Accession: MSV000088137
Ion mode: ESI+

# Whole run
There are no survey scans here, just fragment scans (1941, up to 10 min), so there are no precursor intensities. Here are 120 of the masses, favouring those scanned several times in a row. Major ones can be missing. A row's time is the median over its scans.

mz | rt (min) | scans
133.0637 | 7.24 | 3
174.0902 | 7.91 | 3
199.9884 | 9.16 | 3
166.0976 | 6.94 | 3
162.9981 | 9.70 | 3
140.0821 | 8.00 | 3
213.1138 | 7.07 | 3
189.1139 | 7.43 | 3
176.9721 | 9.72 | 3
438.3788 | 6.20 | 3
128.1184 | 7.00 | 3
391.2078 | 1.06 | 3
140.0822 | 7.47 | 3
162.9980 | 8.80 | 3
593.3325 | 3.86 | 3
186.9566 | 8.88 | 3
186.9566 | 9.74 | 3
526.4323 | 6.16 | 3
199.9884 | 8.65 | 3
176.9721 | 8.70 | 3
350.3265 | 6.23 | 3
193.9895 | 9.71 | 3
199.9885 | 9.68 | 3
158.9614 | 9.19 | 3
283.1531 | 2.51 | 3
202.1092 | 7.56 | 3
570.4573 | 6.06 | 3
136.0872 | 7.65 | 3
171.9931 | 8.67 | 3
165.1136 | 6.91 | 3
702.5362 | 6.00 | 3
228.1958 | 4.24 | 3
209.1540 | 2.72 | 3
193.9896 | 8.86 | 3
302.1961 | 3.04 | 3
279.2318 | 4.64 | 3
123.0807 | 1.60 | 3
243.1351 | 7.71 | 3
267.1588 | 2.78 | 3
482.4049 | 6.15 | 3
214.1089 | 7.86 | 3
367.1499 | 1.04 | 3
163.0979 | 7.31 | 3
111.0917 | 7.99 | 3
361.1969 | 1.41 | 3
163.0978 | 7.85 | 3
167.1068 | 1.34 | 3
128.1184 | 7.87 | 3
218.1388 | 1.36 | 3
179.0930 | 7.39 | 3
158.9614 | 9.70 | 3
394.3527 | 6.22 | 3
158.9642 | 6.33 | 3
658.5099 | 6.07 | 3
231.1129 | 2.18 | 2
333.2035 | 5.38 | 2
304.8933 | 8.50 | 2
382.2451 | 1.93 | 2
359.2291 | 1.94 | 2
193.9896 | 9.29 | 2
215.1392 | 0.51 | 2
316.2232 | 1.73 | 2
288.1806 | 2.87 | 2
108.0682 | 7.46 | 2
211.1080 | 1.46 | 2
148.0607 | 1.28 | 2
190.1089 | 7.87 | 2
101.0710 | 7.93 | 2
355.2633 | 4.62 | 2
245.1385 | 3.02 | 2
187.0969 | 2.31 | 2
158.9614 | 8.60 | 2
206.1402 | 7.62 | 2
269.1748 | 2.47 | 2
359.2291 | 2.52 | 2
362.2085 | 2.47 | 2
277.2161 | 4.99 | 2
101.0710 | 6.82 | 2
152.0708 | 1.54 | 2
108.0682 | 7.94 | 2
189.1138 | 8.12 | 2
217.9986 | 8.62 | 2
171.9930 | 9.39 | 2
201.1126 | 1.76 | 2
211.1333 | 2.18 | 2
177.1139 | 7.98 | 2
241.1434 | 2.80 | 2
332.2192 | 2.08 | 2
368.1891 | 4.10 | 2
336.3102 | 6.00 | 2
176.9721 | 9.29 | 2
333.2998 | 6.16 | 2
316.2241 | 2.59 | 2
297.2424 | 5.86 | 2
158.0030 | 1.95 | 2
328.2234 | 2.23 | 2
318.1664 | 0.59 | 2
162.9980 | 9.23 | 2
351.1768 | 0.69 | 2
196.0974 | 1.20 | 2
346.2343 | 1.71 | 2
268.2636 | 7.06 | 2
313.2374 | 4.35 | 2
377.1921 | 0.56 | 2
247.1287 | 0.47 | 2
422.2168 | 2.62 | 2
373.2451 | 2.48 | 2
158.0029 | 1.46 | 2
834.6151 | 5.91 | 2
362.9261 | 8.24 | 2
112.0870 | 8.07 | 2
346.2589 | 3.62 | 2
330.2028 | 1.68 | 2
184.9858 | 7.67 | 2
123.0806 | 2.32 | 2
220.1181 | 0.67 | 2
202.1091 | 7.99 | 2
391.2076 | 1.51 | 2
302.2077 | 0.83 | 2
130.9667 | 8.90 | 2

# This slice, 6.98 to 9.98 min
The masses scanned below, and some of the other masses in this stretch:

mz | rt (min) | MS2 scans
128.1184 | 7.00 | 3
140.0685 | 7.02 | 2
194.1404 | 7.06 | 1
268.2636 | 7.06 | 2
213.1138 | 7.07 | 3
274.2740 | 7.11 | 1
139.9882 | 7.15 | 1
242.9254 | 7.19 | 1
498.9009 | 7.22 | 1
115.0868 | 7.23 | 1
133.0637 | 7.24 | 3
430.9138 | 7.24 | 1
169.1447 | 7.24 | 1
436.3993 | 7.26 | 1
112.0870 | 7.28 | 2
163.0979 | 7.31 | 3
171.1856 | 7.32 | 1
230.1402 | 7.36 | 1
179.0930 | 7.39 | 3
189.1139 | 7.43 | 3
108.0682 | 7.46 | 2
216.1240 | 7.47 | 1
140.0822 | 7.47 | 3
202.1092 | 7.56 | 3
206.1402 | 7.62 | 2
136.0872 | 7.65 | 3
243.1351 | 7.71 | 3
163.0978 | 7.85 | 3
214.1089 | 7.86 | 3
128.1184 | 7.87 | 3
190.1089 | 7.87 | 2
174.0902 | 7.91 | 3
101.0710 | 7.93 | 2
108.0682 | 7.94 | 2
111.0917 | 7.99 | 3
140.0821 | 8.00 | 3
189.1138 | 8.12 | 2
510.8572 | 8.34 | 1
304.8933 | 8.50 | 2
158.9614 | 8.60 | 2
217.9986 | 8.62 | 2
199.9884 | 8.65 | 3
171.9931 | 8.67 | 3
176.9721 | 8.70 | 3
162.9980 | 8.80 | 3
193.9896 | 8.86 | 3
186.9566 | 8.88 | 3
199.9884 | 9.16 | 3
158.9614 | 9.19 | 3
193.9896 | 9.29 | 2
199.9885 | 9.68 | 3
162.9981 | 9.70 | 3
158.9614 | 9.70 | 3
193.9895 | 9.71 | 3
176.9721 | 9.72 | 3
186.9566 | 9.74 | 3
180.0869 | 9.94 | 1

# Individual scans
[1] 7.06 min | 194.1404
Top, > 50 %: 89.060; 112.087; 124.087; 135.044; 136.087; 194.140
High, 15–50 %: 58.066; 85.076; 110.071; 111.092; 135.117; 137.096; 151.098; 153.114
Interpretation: Ion formula probably C9H16N5+. A better scan would help confirm this.
Peak assignments: 194.140 C9H16N5+ precursor; 153.114 C7H13N4+; 151.098 C7H11N4+; 136.087 C7H10N3+; 124.087 C6H10N3+; 112.087 C5H10N3+; 111.092 C6H11N2+; 110.071 C5H8N3+; 85.076 C4H9N2+; 58.066 C3H8N+

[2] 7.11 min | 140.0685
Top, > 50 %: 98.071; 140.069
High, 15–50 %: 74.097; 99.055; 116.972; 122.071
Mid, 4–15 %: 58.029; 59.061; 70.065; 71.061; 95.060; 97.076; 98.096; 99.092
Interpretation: Fragments with one fitting formula: 99.055 C4H7N2O+, 98.071 C4H8N3+, 95.060 C5H7N2+, 71.061 C3H7N2+, 70.065 C4H8N+, 59.061 C2H7N2+, 58.029 C2H4NO+.

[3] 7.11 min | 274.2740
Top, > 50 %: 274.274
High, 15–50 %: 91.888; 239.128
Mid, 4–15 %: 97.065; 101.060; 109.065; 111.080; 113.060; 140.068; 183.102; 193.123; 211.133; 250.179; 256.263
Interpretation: Ion formula C16H36NO2+; adduct and structure open. A better scan would help confirm this.

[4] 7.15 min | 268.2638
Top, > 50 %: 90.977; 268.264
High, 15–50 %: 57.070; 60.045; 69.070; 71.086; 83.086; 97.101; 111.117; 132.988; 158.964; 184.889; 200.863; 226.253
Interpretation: Ion formula probably C17H34NO+.

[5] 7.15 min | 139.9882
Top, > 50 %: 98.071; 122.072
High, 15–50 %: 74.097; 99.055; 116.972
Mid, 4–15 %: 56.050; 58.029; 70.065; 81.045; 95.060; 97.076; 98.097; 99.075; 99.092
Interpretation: Unassigned.

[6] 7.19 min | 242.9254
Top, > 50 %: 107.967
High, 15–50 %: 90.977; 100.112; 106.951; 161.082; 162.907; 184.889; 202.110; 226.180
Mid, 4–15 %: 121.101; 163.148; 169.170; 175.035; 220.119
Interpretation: No annotation.

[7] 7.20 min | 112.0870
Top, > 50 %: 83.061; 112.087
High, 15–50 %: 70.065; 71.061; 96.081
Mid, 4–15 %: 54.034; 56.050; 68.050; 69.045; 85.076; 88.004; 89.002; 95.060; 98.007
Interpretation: Likely formula C5H9N3 ([M+H]+, ion C5H10N3+).
Peak assignments: 112.087 C5H10N3+ precursor; 95.060 C5H7N2+; 85.076 C4H9N2+; 83.061 C4H7N2+; 71.061 C3H7N2+; 70.065 C4H8N+; 69.045 C3H5N2+; 68.050 C4H6N+; 56.050 C3H6N+; 54.034 C3H4N+

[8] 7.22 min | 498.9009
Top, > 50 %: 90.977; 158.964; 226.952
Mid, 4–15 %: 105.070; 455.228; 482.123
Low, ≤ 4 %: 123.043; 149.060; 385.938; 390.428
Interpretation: Likely salt cluster ion.

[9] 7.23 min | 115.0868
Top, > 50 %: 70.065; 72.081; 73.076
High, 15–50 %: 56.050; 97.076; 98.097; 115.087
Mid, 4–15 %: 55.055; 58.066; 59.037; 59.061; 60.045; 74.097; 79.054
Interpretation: Likely formula C5H10N2O ([M+H]+, ion C5H11N2O+).
Peak assignments: 115.087 C5H11N2O+ precursor; 97.076 C5H9N2+; 73.076 C3H9N2+; 72.081 C4H10N+; 70.065 C4H8N+; 60.045 C2H6NO+; 59.061 C2H7N2+; 58.066 C3H8N+; 56.050 C3H6N+; 55.055 C4H7+

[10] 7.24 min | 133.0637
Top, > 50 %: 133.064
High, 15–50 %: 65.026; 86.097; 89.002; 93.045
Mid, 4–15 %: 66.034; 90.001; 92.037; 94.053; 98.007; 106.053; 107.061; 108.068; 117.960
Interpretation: Precursor loses HCN to 106.053. Fragments with one fitting formula: 93.045 C5H5N2+, 86.097 C5H12N+, 66.034 C4H4N+. Often a marker: 86.097 (leucine or isoleucine immonium); isomers are possible.

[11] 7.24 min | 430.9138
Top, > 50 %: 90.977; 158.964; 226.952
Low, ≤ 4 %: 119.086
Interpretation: Likely salt cluster ion.

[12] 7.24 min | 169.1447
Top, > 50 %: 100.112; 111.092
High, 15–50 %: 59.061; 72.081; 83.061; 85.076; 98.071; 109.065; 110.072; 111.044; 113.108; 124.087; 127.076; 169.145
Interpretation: Likely formula C8H16N4 ([M+H]+, ion C8H17N4+).
Peak assignments: 169.145 C8H17N4+ precursor; 124.087 C6H10N3+; 113.108 C6H13N2+; 111.092 C6H11N2+; 110.072 C5H8N3+; 100.112 C6H14N+; 98.071 C4H8N3+; 85.076 C4H9N2+; 83.061 C4H7N2+; 72.081 C4H10N+; 59.061 C2H7N2+

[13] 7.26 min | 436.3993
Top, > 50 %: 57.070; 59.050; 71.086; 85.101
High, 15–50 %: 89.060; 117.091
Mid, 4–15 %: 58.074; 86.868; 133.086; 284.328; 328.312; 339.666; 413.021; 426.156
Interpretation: Tentatively CCCCCCCCCCCCOCC(C)OCC(C)OCC(C)OCC(C)O or a related isomer (C24H50O5, [M+NH4]+). Likely class: Organooxygen compounds.
Peak assignments: 117.091 C6H13O2+; 85.101 C6H13+; 71.086 C5H11+; 59.050 C3H7O+; 57.070 C4H9+

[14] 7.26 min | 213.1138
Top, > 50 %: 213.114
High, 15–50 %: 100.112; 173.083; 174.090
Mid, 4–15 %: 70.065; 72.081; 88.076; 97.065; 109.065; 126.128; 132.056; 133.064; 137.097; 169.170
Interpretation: Ion formula probably C12H13N4+. Another ion of the same compound would help confirm this.

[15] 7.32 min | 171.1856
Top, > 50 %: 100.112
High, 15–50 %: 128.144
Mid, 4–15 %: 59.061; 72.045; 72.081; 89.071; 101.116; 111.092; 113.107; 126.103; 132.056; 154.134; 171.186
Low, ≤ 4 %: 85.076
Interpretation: Likely formula C10H22N2 ([M+H]+, ion C10H23N2+).
Peak assignments: 171.186 C10H23N2+ precursor; 128.144 C8H18N+; 113.107 C6H13N2+; 100.112 C6H14N+; 72.081 C4H10N+; 59.061 C2H7N2+

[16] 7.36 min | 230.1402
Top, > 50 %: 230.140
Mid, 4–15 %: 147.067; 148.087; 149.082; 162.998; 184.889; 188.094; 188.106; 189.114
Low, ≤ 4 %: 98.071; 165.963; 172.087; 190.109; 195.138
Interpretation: Ion formula probably C12H16N5+. A better scan would help confirm this.
Peak assignments: 230.140 C12H16N5+ precursor; 189.114 C10H13N4+; 188.106 C10H12N4+•; 188.094 C9H10N5+; 172.087 C10H10N3+; 149.082 C7H9N4+; 148.087 C8H10N3+; 147.067 C7H7N4+; 98.071 C4H8N3+

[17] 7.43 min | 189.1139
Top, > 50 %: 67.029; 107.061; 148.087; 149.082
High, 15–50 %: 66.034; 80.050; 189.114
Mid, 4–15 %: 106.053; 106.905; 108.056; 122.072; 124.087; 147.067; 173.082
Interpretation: Ion formula probably C10H13N4+.
Peak assignments: 189.114 C10H13N4+ precursor; 173.082 C9H9N4+; 149.082 C7H9N4+; 148.087 C8H10N3+; 147.067 C7H7N4+; 124.087 C6H10N3+; 122.072 C6H8N3+; 108.056 C5H6N3+; 107.061 C6H7N2+; 80.050 C5H6N+; 67.029 C3H3N2+; 66.034 C4H4N+

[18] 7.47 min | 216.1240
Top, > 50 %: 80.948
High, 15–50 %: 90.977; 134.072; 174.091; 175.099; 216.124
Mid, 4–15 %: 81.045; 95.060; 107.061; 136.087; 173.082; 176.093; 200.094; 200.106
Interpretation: Ion formula probably C11H14N5+. The call may need more than this one scan. Some main peaks are unassigned, so the spectrum may be mixed.

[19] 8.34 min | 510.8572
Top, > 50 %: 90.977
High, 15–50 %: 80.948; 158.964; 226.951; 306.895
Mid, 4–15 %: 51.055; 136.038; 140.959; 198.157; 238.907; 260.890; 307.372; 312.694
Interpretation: Likely inorganic or metal-containing ion.

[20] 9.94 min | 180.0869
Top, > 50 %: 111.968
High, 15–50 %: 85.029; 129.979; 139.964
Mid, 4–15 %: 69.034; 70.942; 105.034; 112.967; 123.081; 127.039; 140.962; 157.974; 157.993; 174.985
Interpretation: Ion formula probably C6H14NO5+. Some main peaks are unassigned, so the spectrum may be mixed.

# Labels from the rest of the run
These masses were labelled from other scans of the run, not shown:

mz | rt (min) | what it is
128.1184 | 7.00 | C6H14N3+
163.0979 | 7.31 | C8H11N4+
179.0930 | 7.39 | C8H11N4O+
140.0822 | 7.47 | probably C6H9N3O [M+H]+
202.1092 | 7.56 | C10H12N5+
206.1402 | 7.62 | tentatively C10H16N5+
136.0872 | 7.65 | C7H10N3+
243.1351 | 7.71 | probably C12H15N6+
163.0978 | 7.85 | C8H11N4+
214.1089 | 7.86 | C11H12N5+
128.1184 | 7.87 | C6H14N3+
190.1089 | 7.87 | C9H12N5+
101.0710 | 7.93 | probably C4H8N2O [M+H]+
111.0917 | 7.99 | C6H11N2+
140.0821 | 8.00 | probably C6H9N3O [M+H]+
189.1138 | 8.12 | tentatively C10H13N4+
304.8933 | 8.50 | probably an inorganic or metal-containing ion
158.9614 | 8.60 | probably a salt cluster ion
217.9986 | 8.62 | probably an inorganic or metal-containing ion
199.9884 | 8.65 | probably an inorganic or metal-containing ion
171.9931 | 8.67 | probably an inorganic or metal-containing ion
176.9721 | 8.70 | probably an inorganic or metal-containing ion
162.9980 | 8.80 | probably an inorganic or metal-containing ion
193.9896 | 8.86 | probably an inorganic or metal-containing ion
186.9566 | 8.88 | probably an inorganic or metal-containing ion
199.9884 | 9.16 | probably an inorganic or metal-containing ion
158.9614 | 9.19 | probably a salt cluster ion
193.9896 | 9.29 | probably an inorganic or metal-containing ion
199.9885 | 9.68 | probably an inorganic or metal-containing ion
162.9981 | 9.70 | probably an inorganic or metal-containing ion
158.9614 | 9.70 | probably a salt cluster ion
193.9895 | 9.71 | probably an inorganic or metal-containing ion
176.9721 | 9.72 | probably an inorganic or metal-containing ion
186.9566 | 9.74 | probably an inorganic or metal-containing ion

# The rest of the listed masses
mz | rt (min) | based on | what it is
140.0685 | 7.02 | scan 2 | unknown
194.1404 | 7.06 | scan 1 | tentatively C9H16N5+
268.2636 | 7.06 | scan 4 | tentatively C17H34NO+
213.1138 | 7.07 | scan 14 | tentatively C12H13N4+
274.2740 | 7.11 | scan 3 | probably C16H36NO2+
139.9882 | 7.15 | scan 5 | unknown
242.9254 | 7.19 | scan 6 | unknown
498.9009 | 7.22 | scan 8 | probably a salt cluster ion
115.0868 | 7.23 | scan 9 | probably C5H10N2O [M+H]+
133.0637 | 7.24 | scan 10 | unknown
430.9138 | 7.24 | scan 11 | probably a salt cluster ion
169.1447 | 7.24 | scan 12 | probably C8H16N4 [M+H]+
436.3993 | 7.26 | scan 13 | tentatively CCCCCCCCCCCCOCC(C)OCC(C)OCC(C)OCC(C)O or an isomer, C24H50O5 [M+NH4]+, usually a lab contaminant
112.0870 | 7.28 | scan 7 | probably C5H9N3 [M+H]+
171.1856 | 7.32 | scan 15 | probably C10H22N2 [M+H]+
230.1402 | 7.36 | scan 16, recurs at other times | tentatively C12H16N5+ (perhaps background, or a peak's tail)
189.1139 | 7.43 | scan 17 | tentatively C10H13N4+
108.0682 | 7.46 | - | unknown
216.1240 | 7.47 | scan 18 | tentatively C11H14N5+ (the spectrum may be mixed)
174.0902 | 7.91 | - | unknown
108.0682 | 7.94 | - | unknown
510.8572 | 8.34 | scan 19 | probably an inorganic or metal-containing ion
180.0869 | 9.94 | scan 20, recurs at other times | tentatively C6H14NO5+ (the spectrum may be mixed) (perhaps background, or a peak's tail)